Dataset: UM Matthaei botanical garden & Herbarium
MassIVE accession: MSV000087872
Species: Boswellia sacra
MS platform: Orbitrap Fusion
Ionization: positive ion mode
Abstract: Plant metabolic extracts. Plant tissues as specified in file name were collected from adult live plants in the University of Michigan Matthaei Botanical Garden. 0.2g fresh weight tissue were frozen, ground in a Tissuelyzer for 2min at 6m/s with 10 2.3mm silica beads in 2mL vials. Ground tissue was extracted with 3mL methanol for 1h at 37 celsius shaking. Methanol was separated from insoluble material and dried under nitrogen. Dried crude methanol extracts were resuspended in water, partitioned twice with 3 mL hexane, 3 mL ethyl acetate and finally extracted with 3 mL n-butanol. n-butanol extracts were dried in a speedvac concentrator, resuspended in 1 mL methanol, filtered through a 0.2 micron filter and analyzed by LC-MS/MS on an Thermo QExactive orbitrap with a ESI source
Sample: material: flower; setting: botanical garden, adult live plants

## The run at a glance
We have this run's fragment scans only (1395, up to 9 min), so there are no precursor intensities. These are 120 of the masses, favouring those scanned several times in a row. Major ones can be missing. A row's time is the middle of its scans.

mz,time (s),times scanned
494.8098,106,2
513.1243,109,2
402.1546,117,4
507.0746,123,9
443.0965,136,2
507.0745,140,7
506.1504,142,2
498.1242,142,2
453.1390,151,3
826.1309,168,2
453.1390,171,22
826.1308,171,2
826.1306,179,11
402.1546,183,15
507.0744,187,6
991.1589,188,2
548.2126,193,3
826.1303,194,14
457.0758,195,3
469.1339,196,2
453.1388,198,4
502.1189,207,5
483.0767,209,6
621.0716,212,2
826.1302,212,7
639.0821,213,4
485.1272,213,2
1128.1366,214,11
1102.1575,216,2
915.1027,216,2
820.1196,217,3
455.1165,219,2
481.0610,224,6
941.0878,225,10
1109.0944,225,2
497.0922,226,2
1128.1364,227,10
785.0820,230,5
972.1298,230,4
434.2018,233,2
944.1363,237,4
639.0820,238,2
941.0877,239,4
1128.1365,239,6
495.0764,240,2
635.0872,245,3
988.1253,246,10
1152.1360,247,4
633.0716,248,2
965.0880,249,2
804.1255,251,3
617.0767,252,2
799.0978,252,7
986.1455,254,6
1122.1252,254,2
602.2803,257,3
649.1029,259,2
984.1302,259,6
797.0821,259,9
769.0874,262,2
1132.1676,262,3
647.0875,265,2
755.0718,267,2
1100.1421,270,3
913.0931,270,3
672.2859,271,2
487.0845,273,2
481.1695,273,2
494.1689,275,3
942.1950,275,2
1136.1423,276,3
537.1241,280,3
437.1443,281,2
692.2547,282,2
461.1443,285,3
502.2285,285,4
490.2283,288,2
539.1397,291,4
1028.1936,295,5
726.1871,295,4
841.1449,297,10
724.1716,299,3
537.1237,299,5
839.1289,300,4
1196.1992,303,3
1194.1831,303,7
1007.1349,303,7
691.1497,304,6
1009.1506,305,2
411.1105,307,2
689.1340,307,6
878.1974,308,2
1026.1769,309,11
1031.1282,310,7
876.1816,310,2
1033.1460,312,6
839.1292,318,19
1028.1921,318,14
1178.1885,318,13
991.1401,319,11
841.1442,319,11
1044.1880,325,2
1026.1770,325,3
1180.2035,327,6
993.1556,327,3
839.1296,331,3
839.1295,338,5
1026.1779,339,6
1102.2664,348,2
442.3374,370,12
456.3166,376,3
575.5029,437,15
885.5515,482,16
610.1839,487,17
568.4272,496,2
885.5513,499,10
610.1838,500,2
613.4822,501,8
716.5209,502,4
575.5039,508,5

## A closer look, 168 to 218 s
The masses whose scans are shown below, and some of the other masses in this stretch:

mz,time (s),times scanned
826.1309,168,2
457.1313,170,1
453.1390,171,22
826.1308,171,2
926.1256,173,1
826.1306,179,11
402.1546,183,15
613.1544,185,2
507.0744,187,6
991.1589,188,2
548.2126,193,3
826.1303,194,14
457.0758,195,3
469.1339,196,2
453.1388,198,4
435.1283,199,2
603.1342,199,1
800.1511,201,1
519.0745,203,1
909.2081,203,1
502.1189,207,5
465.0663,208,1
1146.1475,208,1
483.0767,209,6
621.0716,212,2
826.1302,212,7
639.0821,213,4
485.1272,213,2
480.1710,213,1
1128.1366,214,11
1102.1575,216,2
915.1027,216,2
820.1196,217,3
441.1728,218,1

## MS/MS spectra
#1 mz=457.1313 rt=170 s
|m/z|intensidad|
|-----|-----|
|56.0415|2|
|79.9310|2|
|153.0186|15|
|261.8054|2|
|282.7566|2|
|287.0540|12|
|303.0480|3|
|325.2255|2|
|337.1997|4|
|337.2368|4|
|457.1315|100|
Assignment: Likely formula C18H26O12 ([M+Na]+, ion C18H26NaO12+). A better scan would help confirm this. (p = 0.91).
Fragment ions:
457.1315 C18H26NaO12+ (precursor)
287.0540 C15H11O6+
153.0186 C7H5O4+

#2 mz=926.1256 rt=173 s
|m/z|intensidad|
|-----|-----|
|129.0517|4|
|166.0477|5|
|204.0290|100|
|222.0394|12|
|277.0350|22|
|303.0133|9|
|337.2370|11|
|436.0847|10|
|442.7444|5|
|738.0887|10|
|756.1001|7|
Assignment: Best ion formula, uncertain: C40H32NO25+. (p = 0.74).
Fragment ions:
738.0887 C30H26O22+•
277.0350 C13H9O7+
222.0394 C10H8NO5+
204.0290 C10H6NO4+

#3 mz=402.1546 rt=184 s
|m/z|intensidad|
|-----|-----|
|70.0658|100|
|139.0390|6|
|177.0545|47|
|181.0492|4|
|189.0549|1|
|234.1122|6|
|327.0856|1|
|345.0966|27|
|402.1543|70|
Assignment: Best ion formula, uncertain: C21H24NO7+. (p = 0.65).
Fragment ions:
402.1543 C21H24NO7+ (precursor)
345.0966 C18H17O7+ loss of C3H7N
234.1122 C13H16NO3+
177.0545 C10H9O3+
139.0390 C7H7O3+
70.0658 C4H8N+
Structure candidates for C21H23NO7 [M+H]+, most likely first:
Oc1cc(C2Oc3c(c(O)cc(O)c3C3CCN3C3CC3)CC2O)cc(O)c1O (in silico) 0.11
other 0.89

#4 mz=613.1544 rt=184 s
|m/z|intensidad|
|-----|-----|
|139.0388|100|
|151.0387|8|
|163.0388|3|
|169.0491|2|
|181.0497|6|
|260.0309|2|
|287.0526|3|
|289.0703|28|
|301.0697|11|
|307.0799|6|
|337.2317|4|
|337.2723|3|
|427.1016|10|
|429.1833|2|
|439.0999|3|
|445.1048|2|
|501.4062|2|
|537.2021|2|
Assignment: The ion is C30H29O14+. (p = 1.00).
Fragment ions:
427.1016 C22H19O9+
301.0697 C16H13O6+
289.0703 C15H13O6+
181.0497 C9H9O4+
151.0387 C8H7O3+
139.0388 C7H7O3+

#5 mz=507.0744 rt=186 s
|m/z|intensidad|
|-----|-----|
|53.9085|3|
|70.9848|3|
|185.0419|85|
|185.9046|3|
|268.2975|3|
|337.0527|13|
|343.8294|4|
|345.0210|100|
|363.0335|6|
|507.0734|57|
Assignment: [M+Na]+ of C20H20O14; a weak lead is O=C(Oc1cc(C(=O)OC2OC(CO)C(O)C(O)C2O)cc(O)c1O)c1cc(O)c(O)c(O)c1 or something close to it. (p = 0.51).
Fragment ions:
507.0734 C20H20NaO14+ (precursor)
345.0210 C14H10NaO9+
337.0527 C13H14NaO9+
185.0419 C6H10NaO5+

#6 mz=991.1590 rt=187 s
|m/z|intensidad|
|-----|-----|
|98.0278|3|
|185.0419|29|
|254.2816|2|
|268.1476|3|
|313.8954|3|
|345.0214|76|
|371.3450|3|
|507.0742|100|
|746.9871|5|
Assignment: Comes out with scan 5, and together they fit one molecule, C20H20O14, as [M+Na]+ there and [2M+Na]+ here. The ion is then C40H40NaO28+.
Fragment ions:
507.0742 C20H20NaO14+
345.0214 C14H10NaO9+
185.0419 C6H10NaO5+

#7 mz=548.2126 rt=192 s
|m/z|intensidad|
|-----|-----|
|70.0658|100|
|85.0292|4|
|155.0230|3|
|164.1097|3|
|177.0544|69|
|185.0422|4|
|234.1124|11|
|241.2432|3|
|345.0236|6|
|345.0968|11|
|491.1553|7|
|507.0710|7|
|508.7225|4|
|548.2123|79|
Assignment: Likely formula C27H33NO11 ([M+H]+, ion C27H34NO11+). (p = 0.93).
Fragment ions:
548.2123 C27H34NO11+ (precursor)
491.1553 C24H27O11+ loss of C3H7N
345.0968 C18H17O7+
345.0236 C16H9O9+
234.1124 C13H16NO3+
177.0544 C10H9O3+
85.0292 C4H5O2+
70.0658 C4H8N+

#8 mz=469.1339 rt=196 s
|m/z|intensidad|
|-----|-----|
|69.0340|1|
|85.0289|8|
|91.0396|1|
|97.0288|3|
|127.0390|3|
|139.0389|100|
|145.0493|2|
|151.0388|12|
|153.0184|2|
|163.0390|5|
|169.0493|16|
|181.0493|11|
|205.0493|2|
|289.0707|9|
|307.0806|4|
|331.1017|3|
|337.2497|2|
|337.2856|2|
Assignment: The ion is C21H25O12+. (p = 1.00). Likely class: Flavonoids.
Fragment ions:
289.0707 C15H13O6+
181.0493 C9H9O4+
169.0493 C8H9O4+
163.0390 C9H7O3+
151.0388 C8H7O3+
139.0389 C7H7O3+
85.0289 C4H5O2+

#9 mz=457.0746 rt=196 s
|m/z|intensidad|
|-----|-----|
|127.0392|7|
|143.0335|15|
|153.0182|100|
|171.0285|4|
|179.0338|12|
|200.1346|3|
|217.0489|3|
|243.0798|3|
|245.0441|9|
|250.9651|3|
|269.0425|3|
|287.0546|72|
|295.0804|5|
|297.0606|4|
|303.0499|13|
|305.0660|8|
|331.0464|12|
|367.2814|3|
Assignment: Likely formula C22H16O11 ([M+H]+, ion C22H17O11+). (p = 0.91).
Fragment ions:
305.0660 C15H13O7+
303.0499 C15H11O7+
287.0546 C15H11O6+
245.0441 C13H9O5+
179.0338 C9H7O4+
171.0285 C7H7O5+
153.0182 C7H5O4+
143.0335 C6H7O4+

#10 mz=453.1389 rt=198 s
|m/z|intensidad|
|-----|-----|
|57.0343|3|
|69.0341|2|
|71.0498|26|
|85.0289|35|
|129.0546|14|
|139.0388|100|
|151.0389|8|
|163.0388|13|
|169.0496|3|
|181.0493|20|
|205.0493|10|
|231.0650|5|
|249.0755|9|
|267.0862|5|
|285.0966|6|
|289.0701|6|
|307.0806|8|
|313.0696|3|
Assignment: Likely formula C21H24O11 ([M+H]+, ion C21H25O11+). (p = 0.99). Likely class: Flavonoids.
Fragment ions:
307.0806 C15H15O7+
289.0701 C15H13O6+
285.0966 C13H17O7+
267.0862 C13H15O6+
249.0755 C13H13O5+
231.0650 C13H11O4+
205.0493 C11H9O4+
181.0493 C9H9O4+
163.0388 C9H7O3+
151.0389 C8H7O3+
139.0388 C7H7O3+
129.0546 C6H9O3+
85.0289 C4H5O2+
71.0498 C4H7O+

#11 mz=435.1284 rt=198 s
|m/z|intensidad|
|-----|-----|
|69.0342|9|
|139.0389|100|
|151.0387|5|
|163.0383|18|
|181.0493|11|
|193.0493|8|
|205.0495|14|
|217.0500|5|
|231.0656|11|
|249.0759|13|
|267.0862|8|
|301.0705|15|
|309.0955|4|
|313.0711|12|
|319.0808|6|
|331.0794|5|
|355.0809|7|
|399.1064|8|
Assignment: Best ion formula, uncertain: C21H23O10+. (p = 0.78).
Fragment ions:
399.1064 C21H19O8+ loss of 2 H2O
355.0809 C19H15O7+
319.0808 C16H15O7+
313.0711 C17H13O6+
301.0705 C16H13O6+
267.0862 C13H15O6+
249.0759 C13H13O5+
231.0656 C13H11O4+
217.0500 C12H9O4+
205.0495 C11H9O4+
193.0493 C10H9O4+
181.0493 C9H9O4+
163.0383 C9H7O3+
151.0387 C8H7O3+
139.0389 C7H7O3+
69.0342 C4H5O+

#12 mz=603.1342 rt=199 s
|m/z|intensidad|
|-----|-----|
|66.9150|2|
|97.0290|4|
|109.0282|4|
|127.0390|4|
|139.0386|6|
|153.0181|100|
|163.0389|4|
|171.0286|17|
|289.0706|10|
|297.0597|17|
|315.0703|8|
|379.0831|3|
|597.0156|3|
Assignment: Likely formula C28H26O15 ([M+H]+, ion C28H27O15+). (p = 0.97).
Fragment ions:
315.0703 C13H15O9+
297.0597 C13H13O8+
289.0706 C15H13O6+
171.0286 C7H7O5+
153.0181 C7H5O4+
139.0386 C7H7O3+
97.0290 C5H5O2+

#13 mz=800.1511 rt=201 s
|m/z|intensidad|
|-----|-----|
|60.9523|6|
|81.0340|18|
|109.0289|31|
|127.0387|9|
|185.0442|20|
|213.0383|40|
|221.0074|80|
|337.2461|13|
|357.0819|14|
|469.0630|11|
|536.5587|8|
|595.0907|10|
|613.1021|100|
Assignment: Likely formula C32H30O23 ([M+NH4]+, ion C32H34NO23+). (p = 0.78).
Fragment ions:
613.1021 C25H25O18+
595.0907 C25H23O17+
469.0630 C22H15NO11+•
357.0819 C15H17O10+
213.0383 C9H9O6+
185.0442 C8H9O5+
109.0289 C6H5O2+
81.0340 C5H5O+

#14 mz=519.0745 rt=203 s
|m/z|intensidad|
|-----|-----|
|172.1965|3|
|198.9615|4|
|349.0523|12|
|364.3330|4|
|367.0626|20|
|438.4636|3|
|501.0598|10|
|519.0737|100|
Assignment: Best ion formula, uncertain: C21H20NaO14+. A better scan would help confirm this. (p = 0.76).
Fragment ions:
519.0737 C21H20NaO14+ (precursor)
367.0626 C14H16NaO10+
349.0523 C14H14NaO9+
Structure candidates for C21H20O14 [M+Na]+, most likely first:
O=C(OC1CC(O)(C(=O)O)CC(OC(=O)c2cc(O)c(O)c(O)c2)C1O)c1cc(O)c(O)c(O)c1 0.12
3,4-di-O-galloylquinic acid, O=C(OC1CC(O)(C(=O)O)CC(O)C1OC(=O)c1cc(O)c(O)c(O)c1)c1cc(O)c(O)c(O)c1 0.08
O=C(OC1C(O)CC(OC(=O)c2cc(O)c(O)c(O)c2)(C(=O)O)CC1O)c1cc(O)c(O)c(O)c1 0.04
O=C(Oc1cc(C(=O)OC2CC(O)(C(=O)O)CC(O)C2O)cc(O)c1O)c1cc(O)c(O)c(O)c1 0.03
other 0.73

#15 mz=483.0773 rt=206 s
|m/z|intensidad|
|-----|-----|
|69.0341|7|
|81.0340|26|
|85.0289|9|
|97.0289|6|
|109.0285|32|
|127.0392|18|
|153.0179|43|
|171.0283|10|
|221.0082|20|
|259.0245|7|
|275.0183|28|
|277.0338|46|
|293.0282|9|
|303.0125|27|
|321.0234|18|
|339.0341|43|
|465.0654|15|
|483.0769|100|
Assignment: The ion is C20H19O14+. (p = 0.99).
Fragment ions:
483.0769 C20H19O14+ (precursor)
465.0654 C20H17O13+ loss of H2O
339.0341 C14H11O10+
321.0234 C14H9O9+
293.0282 C13H9O8+
277.0338 C13H9O7+
275.0183 C13H7O7+
259.0245 C13H7O6+
171.0283 C7H7O5+
153.0179 C7H5O4+
109.0285 C6H5O2+
97.0289 C5H5O2+
85.0289 C4H5O2+
81.0340 C5H5O+
69.0341 C4H5O+

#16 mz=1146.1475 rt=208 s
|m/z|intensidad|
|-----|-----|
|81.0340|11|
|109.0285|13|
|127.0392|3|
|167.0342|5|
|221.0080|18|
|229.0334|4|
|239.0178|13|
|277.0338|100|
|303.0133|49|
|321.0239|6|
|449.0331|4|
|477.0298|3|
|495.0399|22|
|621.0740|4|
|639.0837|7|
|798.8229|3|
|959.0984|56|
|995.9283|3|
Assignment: By mass alone: 109.0285 C6H5O2+, 81.0340 C5H5O+. No formula scored well. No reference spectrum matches.

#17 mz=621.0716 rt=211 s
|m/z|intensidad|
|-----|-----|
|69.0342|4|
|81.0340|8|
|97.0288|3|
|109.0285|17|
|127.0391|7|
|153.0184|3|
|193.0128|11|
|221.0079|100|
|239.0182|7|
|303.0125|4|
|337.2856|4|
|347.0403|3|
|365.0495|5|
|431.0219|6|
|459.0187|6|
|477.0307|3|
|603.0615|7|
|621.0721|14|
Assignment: Best ion formula, uncertain: C26H21O18+. (p = 0.51).
Fragment ions:
621.0721 C26H21O18+ (precursor)
603.0615 C26H19O17+ loss of H2O
459.0187 C20H11O13+
365.0495 C16H13O10+
239.0182 C10H7O7+
193.0128 C9H5O5+
109.0285 C6H5O2+
81.0340 C5H5O+
69.0342 C4H5O+

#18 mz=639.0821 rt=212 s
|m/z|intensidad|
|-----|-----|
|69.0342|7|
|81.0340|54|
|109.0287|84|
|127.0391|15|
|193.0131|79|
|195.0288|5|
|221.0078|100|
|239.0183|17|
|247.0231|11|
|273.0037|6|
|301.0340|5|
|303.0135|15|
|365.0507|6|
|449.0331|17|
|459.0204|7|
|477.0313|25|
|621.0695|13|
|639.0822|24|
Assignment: Mass differences fit C6H10O5 to 477.0313. By mass alone: 109.0287 C6H5O2+, 81.0340 C5H5O+. No formula scored well. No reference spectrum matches.

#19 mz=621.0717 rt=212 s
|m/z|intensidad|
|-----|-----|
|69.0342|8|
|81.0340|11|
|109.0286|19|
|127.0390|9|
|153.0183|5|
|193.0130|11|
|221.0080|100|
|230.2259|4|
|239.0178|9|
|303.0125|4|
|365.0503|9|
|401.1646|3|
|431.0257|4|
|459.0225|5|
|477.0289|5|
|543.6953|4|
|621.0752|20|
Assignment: Best ion formula, uncertain: C26H21O18+. (p = 0.51).
Fragment ions:
621.0752 C26H21O18+ (precursor)
477.0289 C20H13O14+
431.0257 C19H11O12+
365.0503 C16H13O10+
239.0178 C10H7O7+
193.0130 C9H5O5+
153.0183 C7H5O4+
109.0286 C6H5O2+
81.0340 C5H5O+
69.0342 C4H5O+

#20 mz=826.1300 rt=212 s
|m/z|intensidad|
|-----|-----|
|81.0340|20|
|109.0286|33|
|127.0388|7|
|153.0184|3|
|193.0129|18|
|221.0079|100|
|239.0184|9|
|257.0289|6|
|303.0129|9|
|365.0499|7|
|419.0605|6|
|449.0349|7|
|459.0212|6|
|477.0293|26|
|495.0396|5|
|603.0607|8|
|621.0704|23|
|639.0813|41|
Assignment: Likely formula C33H28O24 ([M+NH4]+, ion C33H32NO24+). (p = 0.97).
Fragment ions:
639.0813 C26H23O19+
621.0704 C26H21O18+
603.0607 C26H19O17+
495.0396 C20H15O15+
477.0293 C20H13O14+
449.0349 C19H13O13+
419.0605 C19H15O11+
365.0499 C16H13O10+
257.0289 C10H9O8+
239.0184 C10H7O7+
193.0129 C9H5O5+
109.0286 C6H5O2+
81.0340 C5H5O+
Structure candidates for C33H28O24 [M+NH4]+, most likely first:
O=C(OC1OC(CO)C2OC(=O)C34CC(=O)C(O)(OC35C(=O)OC3C(O)COC35O)C3(O)Oc5c(O)c(O)cc(c5C34)C(=O)OC1C2O)c1cc(O)c(O)c(O)c1 0.12
other 0.88

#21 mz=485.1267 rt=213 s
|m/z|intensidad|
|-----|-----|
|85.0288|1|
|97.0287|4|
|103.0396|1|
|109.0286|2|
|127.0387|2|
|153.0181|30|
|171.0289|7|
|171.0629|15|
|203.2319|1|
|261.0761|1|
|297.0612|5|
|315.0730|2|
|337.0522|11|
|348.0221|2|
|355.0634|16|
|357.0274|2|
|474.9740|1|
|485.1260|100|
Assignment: By mass alone: 171.0289 C7H7O5+, 109.0286 C6H5O2+, 97.0287 C5H5O2+. No formula scored well. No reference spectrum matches.

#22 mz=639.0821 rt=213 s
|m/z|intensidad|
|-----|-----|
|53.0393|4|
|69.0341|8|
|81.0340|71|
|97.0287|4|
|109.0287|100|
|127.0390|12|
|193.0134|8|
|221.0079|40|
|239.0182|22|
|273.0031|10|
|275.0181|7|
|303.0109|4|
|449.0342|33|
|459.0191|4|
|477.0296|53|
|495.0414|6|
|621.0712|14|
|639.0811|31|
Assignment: The ion is best explained as C26H23O19+.
Fragment ions:
639.0811 C26H23O19+ (precursor)
621.0712 C26H21O18+ loss of H2O
495.0414 C20H15O15+
477.0296 C20H13O14+
449.0342 C19H13O13+
275.0181 C13H7O7+
239.0182 C10H7O7+
193.0134 C9H5O5+
109.0287 C6H5O2+
81.0340 C5H5O+
69.0341 C4H5O+

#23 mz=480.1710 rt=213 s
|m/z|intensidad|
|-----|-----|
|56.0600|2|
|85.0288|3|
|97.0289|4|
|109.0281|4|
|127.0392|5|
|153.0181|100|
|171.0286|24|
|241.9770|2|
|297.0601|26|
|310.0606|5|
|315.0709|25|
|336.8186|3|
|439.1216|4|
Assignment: Likely formula C19H26O13 ([M+NH4]+, ion C19H30NO13+). (p = 0.97).
Fragment ions:
315.0709 C13H15O9+
310.0606 C6H16NO13+
171.0286 C7H7O5+
153.0181 C7H5O4+
109.0281 C6H5O2+

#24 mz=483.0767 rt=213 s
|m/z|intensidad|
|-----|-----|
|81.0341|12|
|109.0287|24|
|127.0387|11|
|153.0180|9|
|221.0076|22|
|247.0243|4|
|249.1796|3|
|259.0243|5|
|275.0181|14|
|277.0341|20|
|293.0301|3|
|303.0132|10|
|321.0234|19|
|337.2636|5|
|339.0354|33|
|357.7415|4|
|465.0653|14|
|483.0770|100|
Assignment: The ion is C20H19O14+. (p = 0.99).
Fragment ions:
483.0770 C20H19O14+ (precursor)
465.0653 C20H17O13+ loss of H2O
339.0354 C14H11O10+
321.0234 C14H9O9+
293.0301 C13H9O8+
277.0341 C13H9O7+
275.0181 C13H7O7+
259.0243 C13H7O6+
247.0243 C12H7O6+
153.0180 C7H5O4+
109.0287 C6H5O2+
81.0341 C5H5O+

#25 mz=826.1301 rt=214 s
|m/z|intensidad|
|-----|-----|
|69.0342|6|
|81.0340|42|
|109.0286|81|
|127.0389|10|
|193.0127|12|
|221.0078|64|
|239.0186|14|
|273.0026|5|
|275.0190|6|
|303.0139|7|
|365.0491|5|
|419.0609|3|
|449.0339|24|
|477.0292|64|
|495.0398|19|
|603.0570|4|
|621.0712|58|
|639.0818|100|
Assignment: Likely formula C33H28O24 ([M+NH4]+, ion C33H32NO24+). (p = 0.95).
Fragment ions:
639.0818 C26H23O19+
621.0712 C26H21O18+
495.0398 C20H15O15+
477.0292 C20H13O14+
449.0339 C19H13O13+
365.0491 C16H13O10+
275.0190 C13H7O7+
239.0186 C10H7O7+
193.0127 C9H5O5+
109.0286 C6H5O2+
81.0340 C5H5O+
69.0342 C4H5O+
Structure candidates for C33H28O24 [M+NH4]+, most likely first:
O=C(OC1OC(CO)C2OC(=O)C34CC(=O)C(O)(OC35C(=O)OC3C(O)COC35O)C3(O)Oc5c(O)c(O)cc(c5C34)C(=O)OC1C2O)c1cc(O)c(O)c(O)c1 0.12
other 0.88

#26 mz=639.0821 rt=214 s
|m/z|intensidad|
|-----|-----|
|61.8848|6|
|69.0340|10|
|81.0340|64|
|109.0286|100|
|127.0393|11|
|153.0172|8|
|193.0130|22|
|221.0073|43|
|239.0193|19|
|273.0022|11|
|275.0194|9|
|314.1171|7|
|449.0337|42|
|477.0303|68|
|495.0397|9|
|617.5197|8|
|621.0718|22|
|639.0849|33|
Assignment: Precursor ion composition C26H23O19+; no structure assigned.
Fragment ions:
639.0849 C26H23O19+ (precursor)
621.0718 C26H21O18+ loss of H2O
495.0397 C20H15O15+
477.0303 C20H13O14+
449.0337 C19H13O13+
275.0194 C13H7O7+
239.0193 C10H7O7+
193.0130 C9H5O5+
153.0172 C7H5O4+
109.0286 C6H5O2+
81.0340 C5H5O+
69.0340 C4H5O+

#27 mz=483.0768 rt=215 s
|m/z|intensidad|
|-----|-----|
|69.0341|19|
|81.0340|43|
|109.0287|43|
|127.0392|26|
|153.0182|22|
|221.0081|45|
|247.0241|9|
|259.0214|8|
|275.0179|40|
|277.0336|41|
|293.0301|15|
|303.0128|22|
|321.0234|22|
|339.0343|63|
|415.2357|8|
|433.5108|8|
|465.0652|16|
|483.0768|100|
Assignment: The ion is C20H19O14+. (p = 0.99).
Fragment ions:
483.0768 C20H19O14+ (precursor)
465.0652 C20H17O13+ loss of H2O
339.0343 C14H11O10+
321.0234 C14H9O9+
293.0301 C13H9O8+
277.0336 C13H9O7+
275.0179 C13H7O7+
247.0241 C12H7O6+
153.0182 C7H5O4+
109.0287 C6H5O2+
81.0340 C5H5O+
69.0341 C4H5O+

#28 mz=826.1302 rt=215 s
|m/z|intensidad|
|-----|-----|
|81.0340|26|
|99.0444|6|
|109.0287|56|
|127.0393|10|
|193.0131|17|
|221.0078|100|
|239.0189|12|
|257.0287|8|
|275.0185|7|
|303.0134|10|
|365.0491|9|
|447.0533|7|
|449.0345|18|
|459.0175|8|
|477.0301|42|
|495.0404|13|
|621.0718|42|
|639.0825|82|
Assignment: Likely formula C33H28O24 ([M+NH4]+, ion C33H32NO24+). (p = 0.95).
Fragment ions:
639.0825 C26H23O19+
621.0718 C26H21O18+
495.0404 C20H15O15+
477.0301 C20H13O14+
449.0345 C19H13O13+
365.0491 C16H13O10+
275.0185 C13H7O7+
257.0287 C10H9O8+
239.0189 C10H7O7+
193.0131 C9H5O5+
109.0287 C6H5O2+
99.0444 C5H7O2+
81.0340 C5H5O+
Structure candidates for C33H28O24 [M+NH4]+, most likely first:
O=C(OC1OC(CO)C2OC(=O)C34CC(=O)C(O)(OC35C(=O)OC3C(O)COC35O)C3(O)Oc5c(O)c(O)cc(c5C34)C(=O)OC1C2O)c1cc(O)c(O)c(O)c1 0.12
other 0.88

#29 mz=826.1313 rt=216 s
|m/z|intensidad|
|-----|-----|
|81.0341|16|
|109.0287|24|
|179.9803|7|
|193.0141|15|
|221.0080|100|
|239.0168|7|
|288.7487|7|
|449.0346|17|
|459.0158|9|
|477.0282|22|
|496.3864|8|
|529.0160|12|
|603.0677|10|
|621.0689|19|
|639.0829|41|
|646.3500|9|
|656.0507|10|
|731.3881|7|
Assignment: Likely formula C33H28O24 ([M+NH4]+, ion C33H32NO24+). (p = 0.93).
Fragment ions:
639.0829 C26H23O19+
603.0677 C19H23O22+
477.0282 C20H13O14+
449.0346 C19H13O13+
193.0141 C9H5O5+
109.0287 C6H5O2+
81.0341 C5H5O+
Structure candidates for C33H28O24 [M+NH4]+, most likely first:
O=C(OC1OC(CO)C2OC(=O)C34CC(=O)C(O)(OC35C(=O)OC3C(O)COC35O)C3(O)Oc5c(O)c(O)cc(c5C34)C(=O)OC1C2O)c1cc(O)c(O)c(O)c1 0.12
other 0.88

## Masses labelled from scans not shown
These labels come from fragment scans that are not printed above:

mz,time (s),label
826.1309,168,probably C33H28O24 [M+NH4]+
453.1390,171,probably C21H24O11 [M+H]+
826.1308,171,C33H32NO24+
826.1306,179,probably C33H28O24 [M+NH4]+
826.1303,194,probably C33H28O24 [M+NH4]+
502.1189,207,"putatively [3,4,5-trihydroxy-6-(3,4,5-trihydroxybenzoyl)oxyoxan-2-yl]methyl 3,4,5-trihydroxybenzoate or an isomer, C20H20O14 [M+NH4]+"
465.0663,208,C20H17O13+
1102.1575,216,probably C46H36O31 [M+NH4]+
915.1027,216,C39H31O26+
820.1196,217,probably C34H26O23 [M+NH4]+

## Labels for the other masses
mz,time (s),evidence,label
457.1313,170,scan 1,probably C18H26O12 [M+Na]+
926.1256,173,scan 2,tentatively C40H32NO25+
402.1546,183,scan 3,tentatively C21H24NO7+
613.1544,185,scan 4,C30H29O14+
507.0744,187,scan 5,"tentatively O=C(Oc1cc(C(=O)OC2OC(CO)C(O)C(O)C2O)cc(O)c1O)c1cc(O)c(O)c(O)c1 or an isomer, C20H20O14 [M+Na]+"
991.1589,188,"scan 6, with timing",probably [2M+Na]+ of the molecule that gives 507.0744 (C20H20O14)
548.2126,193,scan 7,probably C27H33NO11 [M+H]+
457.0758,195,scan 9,probably C22H16O11 [M+H]+
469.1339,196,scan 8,C21H25O12+
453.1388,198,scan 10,probably C21H24O11 [M+H]+
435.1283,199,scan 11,tentatively C21H23O10+
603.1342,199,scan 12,probably C28H26O15 [M+H]+
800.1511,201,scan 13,probably C32H30O23 [M+NH4]+
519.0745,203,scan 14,tentatively C21H20NaO14+
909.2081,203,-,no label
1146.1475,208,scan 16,no label
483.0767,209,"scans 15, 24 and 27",C20H19O14+
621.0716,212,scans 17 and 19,tentatively C26H21O18+
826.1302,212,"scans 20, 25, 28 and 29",probably C33H28O24 [M+NH4]+
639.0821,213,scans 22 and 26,C26H23O19+
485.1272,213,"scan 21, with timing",probably [M+Na]+ of the molecule that gives 480.1710 (C19H26O13)
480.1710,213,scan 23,probably C19H26O13 [M+NH4]+
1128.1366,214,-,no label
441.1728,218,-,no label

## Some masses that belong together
- At 187 s, 2 masses probably come from one molecule, tentatively O=C(Oc1cc(C(=O)OC2OC(CO)C(O)C(O)C2O)cc(O)c1O)c1cc(O)c(O)c(O)c1 or an isomer (C20H20O14): 507.0744 [M+Na]+ and 991.1589 [2M+Na]+.
- At 213 s, 2 masses probably come from one molecule, C19H26O13: 480.1710 [M+NH4]+ and 485.1272 [M+Na]+.